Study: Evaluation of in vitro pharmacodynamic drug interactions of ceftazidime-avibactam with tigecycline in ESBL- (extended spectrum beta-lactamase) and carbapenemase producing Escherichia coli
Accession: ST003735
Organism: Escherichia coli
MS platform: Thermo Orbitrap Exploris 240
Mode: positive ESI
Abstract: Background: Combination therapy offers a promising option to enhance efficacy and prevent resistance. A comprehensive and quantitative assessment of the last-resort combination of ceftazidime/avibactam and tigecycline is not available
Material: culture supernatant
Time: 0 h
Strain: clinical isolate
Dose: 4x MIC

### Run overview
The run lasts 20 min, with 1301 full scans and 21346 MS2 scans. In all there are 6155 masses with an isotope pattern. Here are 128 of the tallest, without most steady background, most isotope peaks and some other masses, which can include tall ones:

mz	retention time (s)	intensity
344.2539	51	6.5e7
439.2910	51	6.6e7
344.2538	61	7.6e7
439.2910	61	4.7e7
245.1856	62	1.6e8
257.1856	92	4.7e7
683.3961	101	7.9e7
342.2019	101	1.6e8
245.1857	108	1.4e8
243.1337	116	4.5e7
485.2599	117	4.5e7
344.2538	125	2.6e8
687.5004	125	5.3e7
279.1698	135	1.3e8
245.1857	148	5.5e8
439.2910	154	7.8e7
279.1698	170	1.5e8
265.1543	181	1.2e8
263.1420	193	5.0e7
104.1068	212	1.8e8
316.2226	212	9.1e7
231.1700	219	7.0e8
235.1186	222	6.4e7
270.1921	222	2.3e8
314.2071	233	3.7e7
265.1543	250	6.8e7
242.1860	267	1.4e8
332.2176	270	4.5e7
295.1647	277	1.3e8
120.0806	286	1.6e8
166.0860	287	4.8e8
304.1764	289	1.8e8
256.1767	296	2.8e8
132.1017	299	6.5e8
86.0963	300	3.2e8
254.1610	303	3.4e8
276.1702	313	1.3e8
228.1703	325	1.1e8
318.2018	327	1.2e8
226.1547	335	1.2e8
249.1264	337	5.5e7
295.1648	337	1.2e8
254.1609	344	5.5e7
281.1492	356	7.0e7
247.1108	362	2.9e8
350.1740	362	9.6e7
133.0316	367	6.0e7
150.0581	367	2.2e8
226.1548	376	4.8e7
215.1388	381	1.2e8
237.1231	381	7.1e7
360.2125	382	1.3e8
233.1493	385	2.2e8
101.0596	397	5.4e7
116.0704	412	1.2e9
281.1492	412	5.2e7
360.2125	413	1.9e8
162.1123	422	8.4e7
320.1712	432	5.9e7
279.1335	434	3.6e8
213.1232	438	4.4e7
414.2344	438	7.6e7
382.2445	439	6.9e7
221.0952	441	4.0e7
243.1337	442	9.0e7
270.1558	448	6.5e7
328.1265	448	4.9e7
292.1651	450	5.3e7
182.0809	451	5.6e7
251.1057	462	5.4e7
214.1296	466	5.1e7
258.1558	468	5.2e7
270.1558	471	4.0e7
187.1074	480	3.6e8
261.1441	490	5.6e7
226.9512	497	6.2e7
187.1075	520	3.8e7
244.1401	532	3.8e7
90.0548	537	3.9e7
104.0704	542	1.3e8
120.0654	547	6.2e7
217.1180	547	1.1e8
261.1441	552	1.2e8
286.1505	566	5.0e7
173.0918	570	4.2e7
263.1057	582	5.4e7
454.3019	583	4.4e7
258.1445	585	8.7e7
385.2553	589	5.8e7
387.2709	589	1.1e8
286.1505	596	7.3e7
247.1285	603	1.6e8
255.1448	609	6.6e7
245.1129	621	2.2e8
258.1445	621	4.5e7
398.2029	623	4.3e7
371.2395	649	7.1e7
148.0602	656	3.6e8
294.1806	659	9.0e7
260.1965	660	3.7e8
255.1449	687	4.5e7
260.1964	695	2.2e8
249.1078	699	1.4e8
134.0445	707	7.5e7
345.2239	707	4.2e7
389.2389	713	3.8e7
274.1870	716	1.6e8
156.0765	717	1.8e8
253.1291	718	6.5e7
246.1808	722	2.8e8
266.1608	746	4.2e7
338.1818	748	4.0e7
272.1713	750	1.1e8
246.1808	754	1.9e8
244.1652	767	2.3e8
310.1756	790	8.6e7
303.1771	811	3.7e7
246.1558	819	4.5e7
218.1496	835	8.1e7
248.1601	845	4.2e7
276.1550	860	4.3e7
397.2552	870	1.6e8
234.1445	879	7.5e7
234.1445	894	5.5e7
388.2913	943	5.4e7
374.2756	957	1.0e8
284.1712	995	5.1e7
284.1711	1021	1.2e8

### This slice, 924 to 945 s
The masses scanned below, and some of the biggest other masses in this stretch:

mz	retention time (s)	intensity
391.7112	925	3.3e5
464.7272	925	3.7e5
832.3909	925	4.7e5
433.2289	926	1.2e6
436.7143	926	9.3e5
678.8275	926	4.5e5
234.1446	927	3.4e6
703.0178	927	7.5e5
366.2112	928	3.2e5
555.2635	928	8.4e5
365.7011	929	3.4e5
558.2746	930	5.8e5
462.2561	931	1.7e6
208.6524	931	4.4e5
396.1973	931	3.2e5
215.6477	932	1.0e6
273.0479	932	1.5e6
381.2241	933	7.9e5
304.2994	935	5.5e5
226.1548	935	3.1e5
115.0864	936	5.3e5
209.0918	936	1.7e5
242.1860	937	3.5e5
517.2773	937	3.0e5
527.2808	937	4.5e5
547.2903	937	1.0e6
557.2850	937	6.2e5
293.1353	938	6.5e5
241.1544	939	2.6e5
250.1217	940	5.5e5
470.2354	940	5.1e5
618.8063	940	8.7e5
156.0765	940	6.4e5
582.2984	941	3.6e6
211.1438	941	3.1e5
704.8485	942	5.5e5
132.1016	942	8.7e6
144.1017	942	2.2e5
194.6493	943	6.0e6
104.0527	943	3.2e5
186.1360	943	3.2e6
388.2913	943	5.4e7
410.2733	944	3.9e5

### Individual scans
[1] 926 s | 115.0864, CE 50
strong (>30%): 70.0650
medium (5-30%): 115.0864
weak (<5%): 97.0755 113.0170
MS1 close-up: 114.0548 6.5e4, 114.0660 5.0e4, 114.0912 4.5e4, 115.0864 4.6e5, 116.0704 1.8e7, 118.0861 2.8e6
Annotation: The ion is C5H11N2O+. Confidence 1.00. Likely class: Carboxylic acids and derivatives. Possibly formed in the source.
Assigned peaks:
- 70.0650 = C4H8N+ (CH3NO lost)
- 115.0864 = C5H11N2O+ precursor

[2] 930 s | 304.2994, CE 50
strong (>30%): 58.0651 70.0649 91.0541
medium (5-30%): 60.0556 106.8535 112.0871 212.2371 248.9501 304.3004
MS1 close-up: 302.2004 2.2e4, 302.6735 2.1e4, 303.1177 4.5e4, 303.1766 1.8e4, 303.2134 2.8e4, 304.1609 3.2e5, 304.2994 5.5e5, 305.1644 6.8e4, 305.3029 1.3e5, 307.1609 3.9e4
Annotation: The ion is C21H38N+. Confidence 1.00. Likely class: Benzene and substituted derivatives.
Assigned peaks:
- 58.0651 = C3H8N+
- 70.0649 = C4H8N+
- 91.0541 = C7H7+
- 212.2371 = C14H30N+ (C7H8 lost)
- 304.3004 = C21H38N+ precursor

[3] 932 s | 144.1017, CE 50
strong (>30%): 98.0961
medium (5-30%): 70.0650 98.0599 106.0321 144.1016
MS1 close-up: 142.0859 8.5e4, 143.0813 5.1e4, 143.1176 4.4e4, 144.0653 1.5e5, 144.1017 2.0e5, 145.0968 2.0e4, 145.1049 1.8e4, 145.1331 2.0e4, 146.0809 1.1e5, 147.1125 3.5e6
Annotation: The ion is C7H14NO2+. Confidence 1.00. Likely class: Carboxylic acids and derivatives.
Assigned peaks:
- 70.0650 = C4H8N+ (C3H6O2 lost)
- 98.0599 = C5H8NO+ (C2H6O lost)
- 98.0961 = C6H12N+ (CH2O2 lost)
- 144.1016 = C7H14NO2+ precursor

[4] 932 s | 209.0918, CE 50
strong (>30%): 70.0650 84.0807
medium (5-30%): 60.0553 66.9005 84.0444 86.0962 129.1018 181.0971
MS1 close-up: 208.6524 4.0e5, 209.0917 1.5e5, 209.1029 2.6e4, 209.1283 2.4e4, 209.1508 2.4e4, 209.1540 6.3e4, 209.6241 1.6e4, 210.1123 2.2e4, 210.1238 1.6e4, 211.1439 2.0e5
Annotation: The ion is C10H13N2O3+. Confidence 0.98.
Possible structures (probability):
- 1,7-diazatricyclo[7.3.0.03,7]dodecane-2,6,8-trione, O=C1C2CCC(=O)N2C(=O)C2CCCN12 as [M+H]+: 0.25
- Cyclo(Pro-Glu), O=C(O)CCC1NC(=O)C2CCCN2C1=O as [M+H-H2O]+: 0.06
- PyroGlu-Pro, O=C1CCC(C(=O)N2CCCC2C(=O)O)N1 as [M+H-H2O]+: 0.03
- not listed: 0.66
Assigned peaks:
- 70.0650 = C4H8N+ (C6H5NO3 lost)
- 84.0444 = C4H6NO+ (C6H7NO2 lost)
- 84.0807 = C5H10N+ (C5H3NO3 lost)
- 181.0971 = C9H13N2O2+ (CO lost)

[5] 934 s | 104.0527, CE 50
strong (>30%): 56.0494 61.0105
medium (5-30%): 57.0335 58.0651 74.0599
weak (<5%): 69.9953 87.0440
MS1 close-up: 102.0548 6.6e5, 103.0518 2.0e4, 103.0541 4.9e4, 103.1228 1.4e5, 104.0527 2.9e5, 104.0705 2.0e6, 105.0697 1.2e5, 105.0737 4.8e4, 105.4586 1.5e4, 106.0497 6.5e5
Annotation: The ion is C4H10NS+. Possibly formed in the source. Confidence 1.00.
Assigned peaks:
- 56.0494 = C3H6N+ (CH4S lost)
- 58.0651 = C3H8N+ (CH2S lost)
- 61.0105 = C2H5S+ (C2H5N lost)

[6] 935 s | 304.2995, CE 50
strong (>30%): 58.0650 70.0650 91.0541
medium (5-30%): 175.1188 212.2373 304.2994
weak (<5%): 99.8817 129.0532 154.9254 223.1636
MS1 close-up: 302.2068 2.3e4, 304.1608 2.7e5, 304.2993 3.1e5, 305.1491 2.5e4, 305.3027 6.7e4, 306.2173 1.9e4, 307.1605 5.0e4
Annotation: The ion is C21H38N+. Confidence 1.00. Likely class: Benzene and substituted derivatives.
Assigned peaks:
- 58.0650 = C3H8N+
- 70.0650 = C4H8N+
- 91.0541 = C7H7+
- 212.2373 = C14H30N+ (C7H8 lost)
- 304.2994 = C21H38N+ precursor

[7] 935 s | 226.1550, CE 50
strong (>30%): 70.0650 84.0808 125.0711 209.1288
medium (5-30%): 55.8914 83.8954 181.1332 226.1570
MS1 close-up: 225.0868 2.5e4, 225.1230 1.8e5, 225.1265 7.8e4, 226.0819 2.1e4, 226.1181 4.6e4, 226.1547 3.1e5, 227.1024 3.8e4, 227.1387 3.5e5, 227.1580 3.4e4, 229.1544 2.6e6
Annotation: Ion C11H20N3O2+, likely [M+H]+ of C11H19N3O2; structure open. Confidence 0.81. Likely class: Carboxylic acids and derivatives.
Assigned peaks:
- 70.0650 = C4H8N+ (C7H12N2O2 lost)
- 84.0808 = C5H10N+ (C6H10N2O2 lost)
- 125.0711 = C6H9N2O+ (C5H11NO lost)
- 181.1332 = C10H17N2O+ (CH3NO lost)
- 209.1288 = C11H17N2O2+ (NH3 lost)
- 226.1570 = C11H20N3O2+ precursor

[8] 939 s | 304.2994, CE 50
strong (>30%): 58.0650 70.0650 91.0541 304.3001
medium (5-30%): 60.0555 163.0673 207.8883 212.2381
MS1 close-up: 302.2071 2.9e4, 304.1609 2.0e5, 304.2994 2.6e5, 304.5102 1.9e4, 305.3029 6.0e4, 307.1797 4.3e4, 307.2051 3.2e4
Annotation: [M]+ of C21H38N: Benzododecinium, CCCCCCCCCCCC[N+](C)(C)Cc1ccccc1, or an isomer much like it. Confidence 0.94. Likely class: Benzene and substituted derivatives.
Assigned peaks:
- 58.0650 = C3H8N+
- 70.0650 = C4H8N+
- 91.0541 = C7H7+
- 304.3001 = C21H38N+ precursor

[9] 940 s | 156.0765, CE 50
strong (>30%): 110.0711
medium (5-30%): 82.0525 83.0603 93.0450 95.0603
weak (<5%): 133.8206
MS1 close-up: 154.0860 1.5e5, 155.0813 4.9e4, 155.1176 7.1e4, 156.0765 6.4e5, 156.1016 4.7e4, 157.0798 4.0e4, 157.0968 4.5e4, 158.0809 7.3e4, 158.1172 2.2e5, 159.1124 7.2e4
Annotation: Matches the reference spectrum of histidine. Formula C6H9N3O2, ion [M+H]+, structure NC(Cc1cnc[nH]1)C(=O)O. Compound class: Carboxylic acids and derivatives.
Assigned peaks:
- 83.0603 = C4H7N2+ (*Cc1cnc[nH]1)
- 93.0450 = C5H5N2+ (CH5NO2 lost)
- 95.0603 = C5H7N2+ (CH3NO2 lost)
- 110.0711 = C5H8N3+ histidine immonium

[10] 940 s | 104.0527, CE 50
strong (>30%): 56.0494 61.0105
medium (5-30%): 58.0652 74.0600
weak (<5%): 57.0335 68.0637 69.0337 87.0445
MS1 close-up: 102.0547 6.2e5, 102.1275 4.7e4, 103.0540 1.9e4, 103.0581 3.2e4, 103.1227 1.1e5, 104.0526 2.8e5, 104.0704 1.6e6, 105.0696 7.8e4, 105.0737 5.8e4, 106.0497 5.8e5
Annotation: The ion is C4H10NS+. Possibly formed in the source. Confidence 1.00.
Assigned peaks:
- 56.0494 = C3H6N+ (CH4S lost)
- 58.0652 = C3H8N+ (CH2S lost)
- 61.0105 = C2H5S+ (C2H5N lost)

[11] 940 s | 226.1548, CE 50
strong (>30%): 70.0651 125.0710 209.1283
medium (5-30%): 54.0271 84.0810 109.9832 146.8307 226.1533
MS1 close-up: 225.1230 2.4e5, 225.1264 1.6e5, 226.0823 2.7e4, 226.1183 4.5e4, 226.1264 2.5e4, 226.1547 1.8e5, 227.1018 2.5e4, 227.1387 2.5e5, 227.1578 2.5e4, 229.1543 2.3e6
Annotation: Ion C11H20N3O2+, likely [M+H]+ of C11H19N3O2; structure open. Confidence 0.80. Likely class: Carboxylic acids and derivatives.
Assigned peaks:
- 70.0651 = C4H8N+ (C7H12N2O2 lost)
- 84.0810 = C5H10N+ (C6H10N2O2 lost)
- 125.0710 = C6H9N2O+ (C5H11NO lost)
- 209.1283 = C11H17N2O2+ (NH3 lost)
- 226.1533 = C11H20N3O2+ precursor

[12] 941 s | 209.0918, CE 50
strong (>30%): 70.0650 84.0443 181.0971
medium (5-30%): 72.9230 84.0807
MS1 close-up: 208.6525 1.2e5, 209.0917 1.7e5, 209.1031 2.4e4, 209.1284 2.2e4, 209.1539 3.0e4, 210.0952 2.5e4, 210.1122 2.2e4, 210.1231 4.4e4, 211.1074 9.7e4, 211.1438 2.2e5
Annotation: The ion is C10H13N2O3+. Confidence 0.99.
Possible structures for C10H14N2O4 [M+H-H2O]+ (probability):
- PyroGlu-Pro, O=C1CCC(C(=O)N2CCCC2C(=O)O)N1: 0.29
- not listed: 0.71
Assigned peaks:
- 70.0650 = C4H8N+ (C6H5NO3 lost)
- 84.0443 = C4H6NO+ (C6H7NO2 lost)
- 84.0807 = C5H10N+ (C5H3NO3 lost)
- 181.0971 = C9H13N2O2+ (CO lost)

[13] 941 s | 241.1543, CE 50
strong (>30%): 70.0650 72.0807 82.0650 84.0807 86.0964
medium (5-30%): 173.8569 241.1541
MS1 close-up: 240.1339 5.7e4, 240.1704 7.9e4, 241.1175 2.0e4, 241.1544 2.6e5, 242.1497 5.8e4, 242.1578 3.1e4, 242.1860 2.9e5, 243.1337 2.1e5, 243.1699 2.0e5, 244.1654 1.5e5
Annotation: The ion is C12H21N2O3+. Confidence 1.00. Likely class: Carboxylic acids and derivatives.
Assigned peaks:
- 70.0650 = C4H8N+ (C8H13NO3 lost)
- 72.0807 = C4H10N+ (C8H11NO3 lost)
- 82.0650 = C5H8N+ (C7H13NO3 lost)
- 84.0807 = C5H10N+ (C7H11NO3 lost)
- 86.0964 = C5H12N+ (C7H9NO3 lost)
- 241.1541 = C12H21N2O3+ precursor

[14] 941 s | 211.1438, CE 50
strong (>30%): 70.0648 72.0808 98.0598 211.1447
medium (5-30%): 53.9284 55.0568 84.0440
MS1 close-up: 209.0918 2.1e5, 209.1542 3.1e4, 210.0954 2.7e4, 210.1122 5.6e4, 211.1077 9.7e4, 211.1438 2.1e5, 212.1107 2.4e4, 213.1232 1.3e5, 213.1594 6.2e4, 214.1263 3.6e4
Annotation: The ion is C11H19N2O2+. Confidence 1.00. Likely class: Carboxylic acids and derivatives.
Assigned peaks:
- 70.0648 = C4H8N+ (C7H11NO2 lost)
- 72.0808 = C4H10N+ (C7H9NO2 lost)
- 84.0440 = C4H6NO+ (C7H13NO lost)
- 98.0598 = C5H8NO+ (C6H11NO lost)
- 211.1447 = C11H19N2O2+ precursor

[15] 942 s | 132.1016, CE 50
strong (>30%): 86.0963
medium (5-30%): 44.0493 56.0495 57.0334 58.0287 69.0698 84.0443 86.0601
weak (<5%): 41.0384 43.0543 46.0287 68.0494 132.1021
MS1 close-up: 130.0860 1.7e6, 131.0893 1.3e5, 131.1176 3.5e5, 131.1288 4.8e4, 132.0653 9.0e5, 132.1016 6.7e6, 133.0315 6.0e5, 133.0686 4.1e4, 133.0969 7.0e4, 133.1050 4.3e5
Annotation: Formula C6H13NO2, ion [M+H]+. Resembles Leucine (CC(C)CC(N)C(=O)O) but not peak for peak; possibly an isomer. The isomer Norleucine (CCCCC(N)C(=O)O) fits about as well. Class: Organic acids and derivatives / Carboxylic acids and derivatives.
Assigned peaks:
- 41.0384 = C3H5+ (C3H9NO2 lost)
- 43.0543 = C3H7+ (C3H7NO2 lost)
- 44.0493 = C2H6N+ (C4H8O2 lost)
- 69.0698 = C5H9+ (CH5NO2 lost)
- 86.0963 = C5H12N+ (CH2O2 lost)
- 132.1021 = C6H14NO2+ precursor

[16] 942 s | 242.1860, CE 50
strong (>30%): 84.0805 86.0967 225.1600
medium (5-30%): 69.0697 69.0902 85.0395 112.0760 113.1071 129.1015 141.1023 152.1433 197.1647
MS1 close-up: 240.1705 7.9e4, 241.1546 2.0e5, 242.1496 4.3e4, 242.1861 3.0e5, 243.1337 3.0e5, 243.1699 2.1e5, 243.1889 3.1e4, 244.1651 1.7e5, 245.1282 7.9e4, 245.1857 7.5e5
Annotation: Ion C12H24N3O2+, likely [M+H]+ of C12H23N3O2; structure open. Confidence 0.75.
Possible structures for C12H23N3O2 [M+H]+ (probability):
- 3-(4-aminobutyl)-6-(2-methylpropyl)piperazine-2,5-dione, CC(C)CC1NC(=O)C(CCCCN)NC1=O: 0.24
- 3-(4-aminobutyl)-6-[(2S)-butan-2-yl]piperazine-2,5-dione, CCC(C)C1NC(=O)C(CCCCN)NC1=O (in silico): 0.04
- not listed: 0.72
Assigned peaks:
- 69.0697 = C5H9+ (C7H15N3O2 lost)
- 84.0805 = C5H10N+ (C7H14N2O2 lost)
- 85.0395 = C3H5N2O+ (C9H19NO lost)
- 86.0967 = C5H12N+ (C7H12N2O2 lost)
- 112.0760 = C6H10NO+ (C6H14N2O lost)
- 113.1071 = C6H13N2+ (C6H11NO2 lost)
- 129.1015 = C6H13N2O+ (C6H11NO lost)
- 141.1023 = C7H13N2O+ (C5H11NO lost)
- 152.1433 = C10H18N+ (C2H6N2O2 lost)
- 197.1647 = C11H21N2O+ (CH3NO lost)
- 225.1600 = C12H21N2O2+ (NH3 lost)

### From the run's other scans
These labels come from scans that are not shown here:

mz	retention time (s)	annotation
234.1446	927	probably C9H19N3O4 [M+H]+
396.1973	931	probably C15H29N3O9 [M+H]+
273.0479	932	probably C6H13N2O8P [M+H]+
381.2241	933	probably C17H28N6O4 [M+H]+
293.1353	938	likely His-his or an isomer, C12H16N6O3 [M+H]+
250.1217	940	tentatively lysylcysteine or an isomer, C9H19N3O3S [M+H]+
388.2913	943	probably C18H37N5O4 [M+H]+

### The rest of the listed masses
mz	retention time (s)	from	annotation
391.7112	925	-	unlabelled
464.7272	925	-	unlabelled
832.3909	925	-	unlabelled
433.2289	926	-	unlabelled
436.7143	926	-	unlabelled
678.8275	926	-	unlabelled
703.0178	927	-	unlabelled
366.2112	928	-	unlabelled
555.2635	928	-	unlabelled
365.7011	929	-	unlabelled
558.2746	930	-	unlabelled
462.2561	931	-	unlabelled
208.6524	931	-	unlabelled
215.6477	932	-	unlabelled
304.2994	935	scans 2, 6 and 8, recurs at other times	Benzododecinium or an isomer, C21H38N [M]+, usually a lab contaminant (perhaps background, or a peak's tail)
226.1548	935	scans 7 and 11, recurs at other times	probably C11H19N3O2 [M+H]+ (perhaps background, or a peak's tail)
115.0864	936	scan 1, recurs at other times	C5H11N2O+ (perhaps background, or a peak's tail)
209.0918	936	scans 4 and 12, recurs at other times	C10H13N2O3+ (perhaps background, or a peak's tail)
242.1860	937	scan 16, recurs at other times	probably C12H23N3O2 [M+H]+ (perhaps background, or a peak's tail)
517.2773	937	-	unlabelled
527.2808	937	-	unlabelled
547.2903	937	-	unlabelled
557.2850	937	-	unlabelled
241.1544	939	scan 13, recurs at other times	C12H21N2O3+ (perhaps background, or a peak's tail)
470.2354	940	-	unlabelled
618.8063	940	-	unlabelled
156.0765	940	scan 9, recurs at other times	putatively histidine, C6H9N3O2 [M+H]+ (perhaps background, or a peak's tail)
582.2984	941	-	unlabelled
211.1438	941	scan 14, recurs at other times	C11H19N2O2+ (perhaps background, or a peak's tail)
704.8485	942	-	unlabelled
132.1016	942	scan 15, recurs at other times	tentatively Leucine or an isomer, C6H13NO2 [M+H]+ (perhaps background, or a peak's tail)
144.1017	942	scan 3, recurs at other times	C7H14NO2+ (perhaps background, or a peak's tail)
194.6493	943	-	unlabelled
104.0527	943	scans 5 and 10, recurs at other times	C4H10NS+ (perhaps background, or a peak's tail)
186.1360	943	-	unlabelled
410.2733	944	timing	probably [M+Na]+ of the molecule that gives 388.2913 (C18H37N5O4)

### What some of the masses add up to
- At 943 s, 2 masses probably come from one molecule, C18H37N5O4: 388.2913 [M+H]+ and 410.2733 [M+Na]+.